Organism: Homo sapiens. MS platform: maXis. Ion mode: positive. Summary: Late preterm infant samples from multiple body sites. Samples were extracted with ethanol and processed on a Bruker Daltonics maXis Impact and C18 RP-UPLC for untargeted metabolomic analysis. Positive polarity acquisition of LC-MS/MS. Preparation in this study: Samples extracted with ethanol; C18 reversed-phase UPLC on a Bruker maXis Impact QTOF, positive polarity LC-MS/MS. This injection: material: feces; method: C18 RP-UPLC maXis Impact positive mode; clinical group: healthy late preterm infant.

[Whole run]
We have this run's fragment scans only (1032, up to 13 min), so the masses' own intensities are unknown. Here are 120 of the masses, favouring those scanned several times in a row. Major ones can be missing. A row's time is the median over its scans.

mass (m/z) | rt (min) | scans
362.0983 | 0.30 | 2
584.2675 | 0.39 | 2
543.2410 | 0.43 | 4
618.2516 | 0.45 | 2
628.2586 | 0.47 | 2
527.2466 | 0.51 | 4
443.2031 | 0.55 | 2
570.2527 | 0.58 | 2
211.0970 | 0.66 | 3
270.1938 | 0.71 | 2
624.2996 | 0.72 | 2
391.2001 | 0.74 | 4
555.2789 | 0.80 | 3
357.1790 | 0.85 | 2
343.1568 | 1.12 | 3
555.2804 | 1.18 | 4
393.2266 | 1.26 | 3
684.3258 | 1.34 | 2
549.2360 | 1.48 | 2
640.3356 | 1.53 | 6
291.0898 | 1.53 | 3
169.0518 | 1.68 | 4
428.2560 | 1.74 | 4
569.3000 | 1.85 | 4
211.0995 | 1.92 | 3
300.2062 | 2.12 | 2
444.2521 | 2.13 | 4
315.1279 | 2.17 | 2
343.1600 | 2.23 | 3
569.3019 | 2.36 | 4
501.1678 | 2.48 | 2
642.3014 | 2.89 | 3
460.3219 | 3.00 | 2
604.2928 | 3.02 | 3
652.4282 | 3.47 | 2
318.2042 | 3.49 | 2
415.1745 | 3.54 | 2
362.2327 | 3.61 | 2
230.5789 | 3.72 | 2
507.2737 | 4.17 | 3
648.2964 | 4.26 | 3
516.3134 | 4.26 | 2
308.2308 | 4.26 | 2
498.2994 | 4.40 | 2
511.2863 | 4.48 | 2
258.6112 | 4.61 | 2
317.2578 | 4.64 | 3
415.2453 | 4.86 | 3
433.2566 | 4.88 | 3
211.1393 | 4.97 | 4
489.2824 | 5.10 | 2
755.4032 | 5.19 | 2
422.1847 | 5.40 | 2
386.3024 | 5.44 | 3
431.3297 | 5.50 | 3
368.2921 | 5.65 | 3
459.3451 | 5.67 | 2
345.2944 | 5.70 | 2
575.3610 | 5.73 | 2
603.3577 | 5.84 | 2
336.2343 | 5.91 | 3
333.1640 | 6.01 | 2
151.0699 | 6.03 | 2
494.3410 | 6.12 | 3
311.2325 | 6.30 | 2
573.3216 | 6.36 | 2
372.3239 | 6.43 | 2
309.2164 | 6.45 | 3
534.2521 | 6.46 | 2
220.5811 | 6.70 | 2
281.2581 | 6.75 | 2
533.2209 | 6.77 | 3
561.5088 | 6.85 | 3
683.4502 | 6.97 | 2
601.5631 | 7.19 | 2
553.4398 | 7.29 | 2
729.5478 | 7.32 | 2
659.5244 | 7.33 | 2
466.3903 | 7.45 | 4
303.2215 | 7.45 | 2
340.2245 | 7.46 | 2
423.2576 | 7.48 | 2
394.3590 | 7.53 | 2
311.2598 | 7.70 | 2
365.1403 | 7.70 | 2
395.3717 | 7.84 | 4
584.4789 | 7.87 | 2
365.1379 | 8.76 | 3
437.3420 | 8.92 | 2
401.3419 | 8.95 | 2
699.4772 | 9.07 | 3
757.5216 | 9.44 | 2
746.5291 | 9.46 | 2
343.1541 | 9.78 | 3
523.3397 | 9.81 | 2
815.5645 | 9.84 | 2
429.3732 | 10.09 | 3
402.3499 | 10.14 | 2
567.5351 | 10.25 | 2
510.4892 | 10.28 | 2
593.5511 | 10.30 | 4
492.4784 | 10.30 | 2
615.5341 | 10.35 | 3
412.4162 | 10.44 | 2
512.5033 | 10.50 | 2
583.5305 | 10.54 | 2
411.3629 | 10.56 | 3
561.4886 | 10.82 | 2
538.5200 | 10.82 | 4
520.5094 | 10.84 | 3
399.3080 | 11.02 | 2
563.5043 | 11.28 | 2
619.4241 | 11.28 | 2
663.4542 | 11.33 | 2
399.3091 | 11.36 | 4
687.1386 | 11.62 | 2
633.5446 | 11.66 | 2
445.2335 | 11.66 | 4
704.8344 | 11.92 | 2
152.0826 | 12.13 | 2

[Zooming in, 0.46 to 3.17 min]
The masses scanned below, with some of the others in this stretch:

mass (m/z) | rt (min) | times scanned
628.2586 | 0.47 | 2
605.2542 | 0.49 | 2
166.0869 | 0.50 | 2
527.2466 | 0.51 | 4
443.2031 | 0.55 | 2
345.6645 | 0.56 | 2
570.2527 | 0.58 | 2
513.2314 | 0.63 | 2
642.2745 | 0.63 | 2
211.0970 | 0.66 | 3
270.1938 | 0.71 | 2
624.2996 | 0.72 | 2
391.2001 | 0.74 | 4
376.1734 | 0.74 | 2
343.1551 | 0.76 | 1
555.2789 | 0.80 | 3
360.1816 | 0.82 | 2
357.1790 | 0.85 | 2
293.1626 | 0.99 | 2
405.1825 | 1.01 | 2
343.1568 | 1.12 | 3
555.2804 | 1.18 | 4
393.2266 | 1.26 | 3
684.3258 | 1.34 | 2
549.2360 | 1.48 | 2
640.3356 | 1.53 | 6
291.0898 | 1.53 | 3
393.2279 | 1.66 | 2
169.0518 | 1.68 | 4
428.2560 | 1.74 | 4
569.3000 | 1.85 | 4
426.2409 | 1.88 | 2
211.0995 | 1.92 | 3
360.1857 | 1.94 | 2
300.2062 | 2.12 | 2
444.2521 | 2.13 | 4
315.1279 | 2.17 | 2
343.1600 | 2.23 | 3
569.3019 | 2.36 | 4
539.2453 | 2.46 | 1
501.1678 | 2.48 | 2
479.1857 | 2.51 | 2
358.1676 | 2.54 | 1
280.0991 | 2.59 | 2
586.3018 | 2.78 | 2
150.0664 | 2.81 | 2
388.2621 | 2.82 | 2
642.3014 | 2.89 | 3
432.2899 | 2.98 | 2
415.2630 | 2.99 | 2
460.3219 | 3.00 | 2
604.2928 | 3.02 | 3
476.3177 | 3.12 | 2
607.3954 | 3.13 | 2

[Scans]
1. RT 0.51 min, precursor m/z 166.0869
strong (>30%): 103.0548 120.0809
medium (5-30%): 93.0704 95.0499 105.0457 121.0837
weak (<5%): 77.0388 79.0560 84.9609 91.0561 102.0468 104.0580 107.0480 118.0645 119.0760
[M+H]+, C9H11NO2, NC(Cc1ccccc1)C(=O)O, Phenylalanine [level 2].
Annotated peaks:
79.0560: C6H7+ (C3H5NO2 lost)
91.0561: C7H7+ benzyl/tropylium
93.0704: C7H9+ (C2H3NO2 lost)
95.0499: C6H7O+ (C3H5NO lost)
103.0548: C8H7+ (CH5NO2 lost)
118.0645: C8H8N+ (CH4O2 lost)
120.0809: C8H10N+ phenylalanine immonium

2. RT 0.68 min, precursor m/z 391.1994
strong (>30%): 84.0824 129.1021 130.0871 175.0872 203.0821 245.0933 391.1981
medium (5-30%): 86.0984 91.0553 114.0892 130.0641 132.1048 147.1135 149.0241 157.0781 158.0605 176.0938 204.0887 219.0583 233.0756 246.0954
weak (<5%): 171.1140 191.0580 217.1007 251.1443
C19H27N4O5+; most likely C19H26N4O5 as [M+H]+. No structure assigned.
Ranked candidates for C19H26N4O5 [M+H]+:
NCCCCC(NC(=O)CC1NC(=O)C(Cc2ccccc2)NC1=O)C(=O)O (in silico), p=0.19
something else, p=0.81
Annotated peaks:
84.0824: C5H10N+
86.0984: C5H12N+
91.0553: C7H7+
129.1021: C6H13N2O+
130.0641: C9H8N+
130.0871: C6H12NO2+
147.1135: C6H15N2O2+
149.0241: C8H5O3+
157.0781: C10H9N2+
158.0605: C10H8NO+
171.1140: C8H15N2O2+
175.0872: C10H11N2O+
176.0938: C7H14NO4+
191.0580: C8H7N4O2+
203.0821: C11H11N2O2+
204.0887: C8H14NO5+
217.1007: C17H13+
245.0933: C13H13N2O3+
391.1981: C19H27N4O5+ (precursor)

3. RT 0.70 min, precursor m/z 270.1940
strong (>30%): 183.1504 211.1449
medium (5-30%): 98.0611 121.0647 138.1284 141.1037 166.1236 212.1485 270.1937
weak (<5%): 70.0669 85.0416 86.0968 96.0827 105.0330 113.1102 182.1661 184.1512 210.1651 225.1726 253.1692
C12H24N5O2+; most likely C12H23N5O2 as [M+H]+. No structure assigned.
Ranked candidates for C12H23N5O2 [M+H]+:
cyclo(L-Leu-Arg), CC(C)CC1NC(=O)C(CCCNC(=N)N)NC1=O, p=0.44
CCC(C)C1NC(=O)C(CCCNC(=N)N)NC1=O (in silico), p=0.07
something else, p=0.49
Annotated peaks:
98.0611: C5H8NO+
121.0647: C8H9O+
138.1284: C9H16N+
141.1037: C7H13N2O+
166.1236: C10H16NO+
183.1504: C10H19N2O+ (C2H5N3O lost)
211.1449: C11H19N2O2+ (CH5N3 lost)
253.1692: C12H21N4O2+ (NH3 lost)
270.1937: C12H24N5O2+ (precursor)

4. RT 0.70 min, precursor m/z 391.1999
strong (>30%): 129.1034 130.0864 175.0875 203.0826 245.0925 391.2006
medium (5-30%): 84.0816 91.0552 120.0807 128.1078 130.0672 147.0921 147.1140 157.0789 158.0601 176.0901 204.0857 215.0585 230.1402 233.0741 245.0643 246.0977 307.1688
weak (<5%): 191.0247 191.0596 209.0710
C19H27N4O5+; most likely C19H26N4O5 as [M+H]+. No structure assigned.
Ranked candidates for C19H26N4O5 [M+H]+:
NCCCCC(NC(=O)CC1NC(=O)C(Cc2ccccc2)NC1=O)C(=O)O (in silico), p=0.19
something else, p=0.81
Annotated peaks:
84.0816: C5H10N+
91.0552: C7H7+
120.0807: C8H10N+
128.1078: C7H14NO+
129.1034: C6H13N2O+
130.0672: C9H8N+
130.0864: C6H12NO2+
147.0921: C9H11N2+
147.1140: C6H15N2O2+
158.0601: C10H8NO+
175.0875: C10H11N2O+
191.0596: C13H7N2+
203.0826: C11H11N2O2+
209.0710: C13H9N2O+
230.1402: C11H20NO4+
245.0925: C13H13N2O3+
391.2006: C19H27N4O5+ (precursor)

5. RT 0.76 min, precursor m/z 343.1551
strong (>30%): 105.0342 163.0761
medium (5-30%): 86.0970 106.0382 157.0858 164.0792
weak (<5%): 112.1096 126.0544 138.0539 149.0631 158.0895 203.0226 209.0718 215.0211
[M+H]+ of C20H22O5; best candidate, uncertain: Di(propylene glycol) dibenzoate, CC(COCC(C)OC(=O)c1ccccc1)OC(=O)c1ccccc1.
Ranked candidates for C20H22O5 [M+H]+:
Di(propylene glycol) dibenzoate, CC(COCC(C)OC(=O)c1ccccc1)OC(=O)c1ccccc1, p=0.60
2-(2-benzoyloxypropoxy)propyl benzoate, CC(COC(=O)c1ccccc1)OCC(C)OC(=O)c1ccccc1, p=0.11
3-(3-benzoyloxypropoxy)propyl benzoate, O=C(OCCCOCCCOC(=O)c1ccccc1)c1ccccc1, p=0.10
2-(1-benzoyloxypropan-2-yloxy)propyl benzoate, CC(COC(=O)c1ccccc1)OC(C)COC(=O)c1ccccc1, p=0.09
something else, p=0.10
Annotated peaks:
105.0342: C7H5O+
157.0858: C8H13O3+
163.0761: C10H11O2+

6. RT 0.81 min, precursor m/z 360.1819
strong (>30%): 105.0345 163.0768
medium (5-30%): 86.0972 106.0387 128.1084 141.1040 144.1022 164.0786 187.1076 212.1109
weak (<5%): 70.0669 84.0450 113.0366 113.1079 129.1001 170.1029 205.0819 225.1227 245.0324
Elutes with scan 5, and the two masses fit one molecule, C20H22O5, as [M+H]+ there and [M+NH4]+ here. The ion is then C20H26NO5+.
Annotated peaks:
105.0345: C7H5O+
163.0768: C10H11O2+

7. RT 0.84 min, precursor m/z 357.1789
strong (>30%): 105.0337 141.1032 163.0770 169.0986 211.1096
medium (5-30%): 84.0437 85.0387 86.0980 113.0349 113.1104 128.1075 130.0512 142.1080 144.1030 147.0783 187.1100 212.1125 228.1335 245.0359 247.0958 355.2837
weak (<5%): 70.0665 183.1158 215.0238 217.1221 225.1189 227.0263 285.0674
C15H25N4O6+; most likely C15H24N4O6 as [M+H]+. No structure assigned.
Ranked candidates for C15H24N4O6 [M+H]+:
CC(C)CC1NC(=O)C(CC(=O)NC(CCC(N)=O)C(=O)O)NC1=O (in silico), p=0.15
something else, p=0.85
Annotated peaks:
70.0665: C4H8N+
84.0437: C4H6NO+
85.0387: C3H5N2O+
86.0980: C5H12N+
105.0337: C7H5O+
113.0349: C4H5N2O2+
128.1075: C7H14NO+
130.0512: C5H8NO3+
141.1032: C7H13N2O+
144.1030: C7H14NO2+
147.0783: C5H11N2O3+
163.0770: C10H11O2+
169.0986: C8H13N2O2+
187.1100: C8H15N2O3+
211.1096: C10H15N2O3+
225.1189: C6H17N4O5+
228.1335: C10H18N3O3+

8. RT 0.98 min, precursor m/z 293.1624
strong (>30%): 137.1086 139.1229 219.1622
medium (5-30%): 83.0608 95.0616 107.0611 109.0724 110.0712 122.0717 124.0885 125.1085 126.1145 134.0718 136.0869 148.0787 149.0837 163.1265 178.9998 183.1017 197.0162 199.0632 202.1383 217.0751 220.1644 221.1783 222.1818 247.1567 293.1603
The ion is C14H21N4O3+.
Ranked candidates for C14H20N4O3 [M+H]+:
CC(C)CC1NC=CN(C(Cc2cnc[nH]2)C(=O)O)C1=O (in silico), p=0.10
something else, p=0.90
Annotated peaks:
83.0608: C4H7N2+
95.0616: C5H7N2+
107.0611: C6H7N2+
110.0712: C5H8N3+
122.0717: C6H8N3+
125.1085: C7H13N2+
134.0718: C7H8N3+
136.0869: C7H10N3+
137.1086: C8H13N2+
139.1229: C8H15N2+
149.0837: C7H9N4+
183.1017: C10H15O3+
219.1622: C12H19N4+ (C2H2O3 lost)
221.1783: C12H21N4+ (C2O3 lost)
247.1567: C13H19N4O+ (CH2O2 lost)
293.1603: C14H21N4O3+ (precursor)

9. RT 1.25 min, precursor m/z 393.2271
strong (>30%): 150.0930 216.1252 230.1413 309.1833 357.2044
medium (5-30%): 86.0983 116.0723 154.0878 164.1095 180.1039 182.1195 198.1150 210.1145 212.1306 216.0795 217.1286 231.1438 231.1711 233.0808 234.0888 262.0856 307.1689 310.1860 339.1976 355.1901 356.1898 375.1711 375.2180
C17H33N2O8+; most likely C17H32N2O8 as [M+H]+. No structure assigned.
Annotated peaks:
86.0983: C5H12N+
116.0723: C5H10NO2+
150.0930: C9H12NO+
154.0878: C8H12NO2+
180.1039: C10H14NO2+
182.1195: C10H16NO2+
210.1145: C11H16NO3+
212.1306: C11H18NO3+
216.0795: C16H10N+
216.1252: C10H18NO4+
230.1413: C11H20NO4+
231.1711: C11H23N2O3+
307.1689: C16H23N2O4+
309.1833: C16H25N2O4+
357.2044: C17H29N2O6+ (2 H2O lost)
375.2180: C17H31N2O7+ (H2O lost)

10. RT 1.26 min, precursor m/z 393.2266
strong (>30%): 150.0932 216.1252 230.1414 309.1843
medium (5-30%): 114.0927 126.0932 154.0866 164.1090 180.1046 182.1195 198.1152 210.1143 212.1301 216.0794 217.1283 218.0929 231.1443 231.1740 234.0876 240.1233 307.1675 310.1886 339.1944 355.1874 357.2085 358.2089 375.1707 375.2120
C17H33N2O8+; most likely C17H32N2O8 as [M+H]+. No structure assigned.
Annotated peaks:
114.0927: C6H12NO+
126.0932: C7H12NO+
150.0932: C9H12NO+
154.0866: C8H12NO2+
164.1090: C10H14NO+
182.1195: C10H16NO2+
210.1143: C11H16NO3+
212.1301: C11H18NO3+
216.0794: C16H10N+
216.1252: C10H18NO4+
231.1740: C16H23O+
307.1675: C16H23N2O4+
309.1843: C16H25N2O4+
339.1944: C17H27N2O5+ (3 H2O lost)
375.2120: C17H31N2O7+ (H2O lost)

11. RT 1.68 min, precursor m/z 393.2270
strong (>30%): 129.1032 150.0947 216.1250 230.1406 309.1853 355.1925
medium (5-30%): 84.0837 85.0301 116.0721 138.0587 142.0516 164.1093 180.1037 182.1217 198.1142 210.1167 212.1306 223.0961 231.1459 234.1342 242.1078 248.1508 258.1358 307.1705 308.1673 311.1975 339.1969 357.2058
C17H33N2O8+; most likely C17H32N2O8 as [M+H]+. No structure assigned. Class: Carboxylic acids and derivatives.
Annotated peaks:
85.0301: C4H5O2+
116.0721: C5H10NO2+
129.1032: C6H13N2O+
142.0516: C6H8NO3+
164.1093: C10H14NO+
180.1037: C10H14NO2+
198.1142: C10H16NO3+
212.1306: C11H18NO3+
216.1250: C10H18NO4+
230.1406: C11H20NO4+
234.1342: C10H20NO5+
248.1508: C11H22NO5+
258.1358: C12H20NO5+
309.1853: C16H25N2O4+
311.1975: C16H27N2O4+
357.2058: C17H29N2O6+ (2 H2O lost)

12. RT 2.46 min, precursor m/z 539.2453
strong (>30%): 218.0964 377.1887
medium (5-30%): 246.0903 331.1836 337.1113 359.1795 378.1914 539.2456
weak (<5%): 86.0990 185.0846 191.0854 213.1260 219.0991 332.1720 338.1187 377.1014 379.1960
Mass differences fit C6H10O5 to 377.1887. Ranked ion formulas (unconfirmed): C22H39N2O13+ 0.13.

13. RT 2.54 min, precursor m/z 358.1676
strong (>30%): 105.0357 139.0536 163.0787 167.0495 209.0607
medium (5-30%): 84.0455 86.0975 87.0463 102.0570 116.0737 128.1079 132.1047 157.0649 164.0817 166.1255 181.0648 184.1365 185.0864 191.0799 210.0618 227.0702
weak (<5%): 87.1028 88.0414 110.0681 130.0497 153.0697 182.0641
Tentative composition C20H24NO5+.
Annotated peaks:
84.0455: C4H6NO+
86.0975: C5H12N+
102.0570: C4H8NO2+
128.1079: C7H14NO+
139.0536: C11H7+
157.0649: C11H9O+
167.0495: C12H7O+
181.0648: C13H9O+
209.0607: C14H9O2+
227.0702: C14H11O3+

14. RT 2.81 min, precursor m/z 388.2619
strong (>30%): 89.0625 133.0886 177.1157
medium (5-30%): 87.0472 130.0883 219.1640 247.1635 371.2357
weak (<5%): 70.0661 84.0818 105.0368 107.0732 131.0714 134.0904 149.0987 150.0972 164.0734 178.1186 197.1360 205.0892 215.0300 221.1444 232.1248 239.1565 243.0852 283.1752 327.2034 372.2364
Mass differences fit NH3 to 371.2357. Low-mass fragments fit 130.0883 C6H12NO2+.

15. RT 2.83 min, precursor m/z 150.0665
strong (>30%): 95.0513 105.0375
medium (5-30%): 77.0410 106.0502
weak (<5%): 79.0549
C7H8N3O+; most likely C7H7N3O as [M+H]+. No structure assigned. Much of the strong signal is not assigned to this ion.

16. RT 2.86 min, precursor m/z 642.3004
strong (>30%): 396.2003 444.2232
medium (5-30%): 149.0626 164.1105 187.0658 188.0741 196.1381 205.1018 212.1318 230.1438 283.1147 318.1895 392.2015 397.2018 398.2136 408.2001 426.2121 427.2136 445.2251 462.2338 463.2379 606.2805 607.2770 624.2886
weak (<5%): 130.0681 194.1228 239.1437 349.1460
Formula only (level 4): C35H37F2N7O3, [M+H]+.
Annotated peaks:
130.0681: C6H9FNO+
164.1105: C7H15FNO2+
194.1228: C6H14F2N5+
196.1381: C6H16F2N5+
606.2805: C35H34F2N7O+ (2 H2O lost)
624.2886: C35H36F2N7O2+ (H2O lost)

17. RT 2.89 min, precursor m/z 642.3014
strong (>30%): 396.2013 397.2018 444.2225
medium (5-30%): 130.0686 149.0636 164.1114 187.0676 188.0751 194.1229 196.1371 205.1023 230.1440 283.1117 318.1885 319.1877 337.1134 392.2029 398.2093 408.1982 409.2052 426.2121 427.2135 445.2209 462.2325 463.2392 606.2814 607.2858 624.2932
Mass differences fit H2O to 624.2932, 2 H2O to 606.2814.

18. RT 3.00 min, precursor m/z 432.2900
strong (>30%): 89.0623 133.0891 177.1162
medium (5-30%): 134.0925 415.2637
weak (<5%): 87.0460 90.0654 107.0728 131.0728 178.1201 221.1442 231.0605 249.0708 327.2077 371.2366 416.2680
Tentative composition C24H38N3O4+. This scan alone may not settle the call.
Annotated peaks:
415.2637: C24H35N2O4+ (NH3 lost)

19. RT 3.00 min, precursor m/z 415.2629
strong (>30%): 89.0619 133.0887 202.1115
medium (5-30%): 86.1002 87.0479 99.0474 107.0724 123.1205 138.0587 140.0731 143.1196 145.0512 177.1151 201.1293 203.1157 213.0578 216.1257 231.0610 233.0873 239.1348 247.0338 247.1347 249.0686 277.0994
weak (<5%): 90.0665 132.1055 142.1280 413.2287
Tentative composition C24H35N2O4+. This ion alone may not settle the call. Much of the strong signal is not assigned to this ion.

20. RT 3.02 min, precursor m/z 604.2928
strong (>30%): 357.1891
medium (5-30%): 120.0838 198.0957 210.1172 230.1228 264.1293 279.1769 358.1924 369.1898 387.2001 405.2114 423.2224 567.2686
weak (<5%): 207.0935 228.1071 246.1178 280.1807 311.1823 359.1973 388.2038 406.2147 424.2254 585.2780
Ranked ion formulas (unconfirmed): C32H46NO8S+ 0.37.

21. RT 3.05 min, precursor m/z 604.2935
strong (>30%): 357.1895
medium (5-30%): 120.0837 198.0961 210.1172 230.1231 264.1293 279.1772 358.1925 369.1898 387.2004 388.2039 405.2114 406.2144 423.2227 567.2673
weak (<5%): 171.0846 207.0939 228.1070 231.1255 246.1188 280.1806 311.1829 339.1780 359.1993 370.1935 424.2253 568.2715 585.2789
Ranked ion formulas (unconfirmed): C32H46NO8S+ 0.16.

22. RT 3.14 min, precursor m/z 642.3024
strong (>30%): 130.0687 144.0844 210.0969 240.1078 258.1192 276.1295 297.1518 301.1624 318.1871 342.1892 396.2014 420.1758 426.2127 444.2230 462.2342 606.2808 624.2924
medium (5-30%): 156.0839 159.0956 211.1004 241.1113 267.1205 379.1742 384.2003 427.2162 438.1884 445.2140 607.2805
Mass differences fit H2O to 624.2924, 2 H2O to 606.2808, C6H12O6 to 462.2342.

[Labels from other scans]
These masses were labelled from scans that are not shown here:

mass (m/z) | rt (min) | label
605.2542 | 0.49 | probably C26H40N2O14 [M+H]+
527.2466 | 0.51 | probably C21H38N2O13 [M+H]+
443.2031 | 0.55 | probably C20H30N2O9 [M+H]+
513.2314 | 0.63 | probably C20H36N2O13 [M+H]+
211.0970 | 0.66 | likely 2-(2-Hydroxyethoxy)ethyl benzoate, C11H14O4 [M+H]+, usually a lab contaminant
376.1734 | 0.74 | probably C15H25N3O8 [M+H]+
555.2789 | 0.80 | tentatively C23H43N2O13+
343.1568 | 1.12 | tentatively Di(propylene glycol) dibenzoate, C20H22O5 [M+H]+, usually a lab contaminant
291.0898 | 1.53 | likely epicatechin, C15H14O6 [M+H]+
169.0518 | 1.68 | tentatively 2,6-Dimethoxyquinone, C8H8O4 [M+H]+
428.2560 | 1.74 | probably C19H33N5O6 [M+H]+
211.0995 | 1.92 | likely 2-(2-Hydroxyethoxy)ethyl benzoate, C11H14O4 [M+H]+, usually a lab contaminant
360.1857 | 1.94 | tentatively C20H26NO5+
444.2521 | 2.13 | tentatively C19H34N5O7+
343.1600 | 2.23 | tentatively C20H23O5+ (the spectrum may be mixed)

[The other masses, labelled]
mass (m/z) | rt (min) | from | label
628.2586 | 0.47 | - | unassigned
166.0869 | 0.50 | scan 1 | putatively Phenylalanine, C9H11NO2 [M+H]+
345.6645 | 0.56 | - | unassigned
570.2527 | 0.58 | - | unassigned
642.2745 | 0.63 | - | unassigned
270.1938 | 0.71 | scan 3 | probably C12H23N5O2 [M+H]+
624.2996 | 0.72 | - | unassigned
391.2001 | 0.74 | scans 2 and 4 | probably C19H26N4O5 [M+H]+
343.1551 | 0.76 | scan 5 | tentatively Di(propylene glycol) dibenzoate, C20H22O5 [M+H]+, usually a lab contaminant
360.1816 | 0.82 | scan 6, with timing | probably [M+NH4]+ of the molecule that gives 343.1551 (tentatively Di(propylene glycol) dibenzoate), usually a lab contaminant
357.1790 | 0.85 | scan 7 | probably C15H24N4O6 [M+H]+
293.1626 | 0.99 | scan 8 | C14H21N4O3+
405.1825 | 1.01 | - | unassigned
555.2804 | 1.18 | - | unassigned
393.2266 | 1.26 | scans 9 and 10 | probably C17H32N2O8 [M+H]+
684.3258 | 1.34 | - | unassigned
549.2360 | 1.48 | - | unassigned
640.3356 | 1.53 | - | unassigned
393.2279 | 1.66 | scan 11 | probably C17H32N2O8 [M+H]+
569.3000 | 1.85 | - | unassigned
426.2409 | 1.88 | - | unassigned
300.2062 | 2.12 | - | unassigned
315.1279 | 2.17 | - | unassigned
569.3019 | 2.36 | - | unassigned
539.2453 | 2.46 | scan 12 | unassigned
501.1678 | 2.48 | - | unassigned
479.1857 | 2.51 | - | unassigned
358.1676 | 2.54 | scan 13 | tentatively C20H24NO5+
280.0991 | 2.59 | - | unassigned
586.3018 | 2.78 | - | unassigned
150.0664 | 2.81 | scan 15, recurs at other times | probably C7H7N3O [M+H]+ (the spectrum may be mixed) (perhaps background, or a peak's tail)
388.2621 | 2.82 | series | likely a PEG-type polymer or detergent, one of a series 44.026 Da apart in neutral mass
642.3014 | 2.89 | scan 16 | probably C35H37F2N7O3 [M+H]+
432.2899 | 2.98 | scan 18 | tentatively C24H38N3O4+
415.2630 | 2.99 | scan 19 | tentatively C24H35N2O4+ (the spectrum may be mixed)
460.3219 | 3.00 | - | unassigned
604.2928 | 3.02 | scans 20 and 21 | unassigned
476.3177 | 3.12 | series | likely a PEG-type polymer or detergent, one of a series 44.026 Da apart in neutral mass
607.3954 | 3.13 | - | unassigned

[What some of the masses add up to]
- At 0.76 min, 2 masses probably come from one molecule, tentatively Di(propylene glycol) dibenzoate (C20H22O5), usually a lab contaminant: 343.1551 [M+H]+ and 360.1816 [M+NH4]+.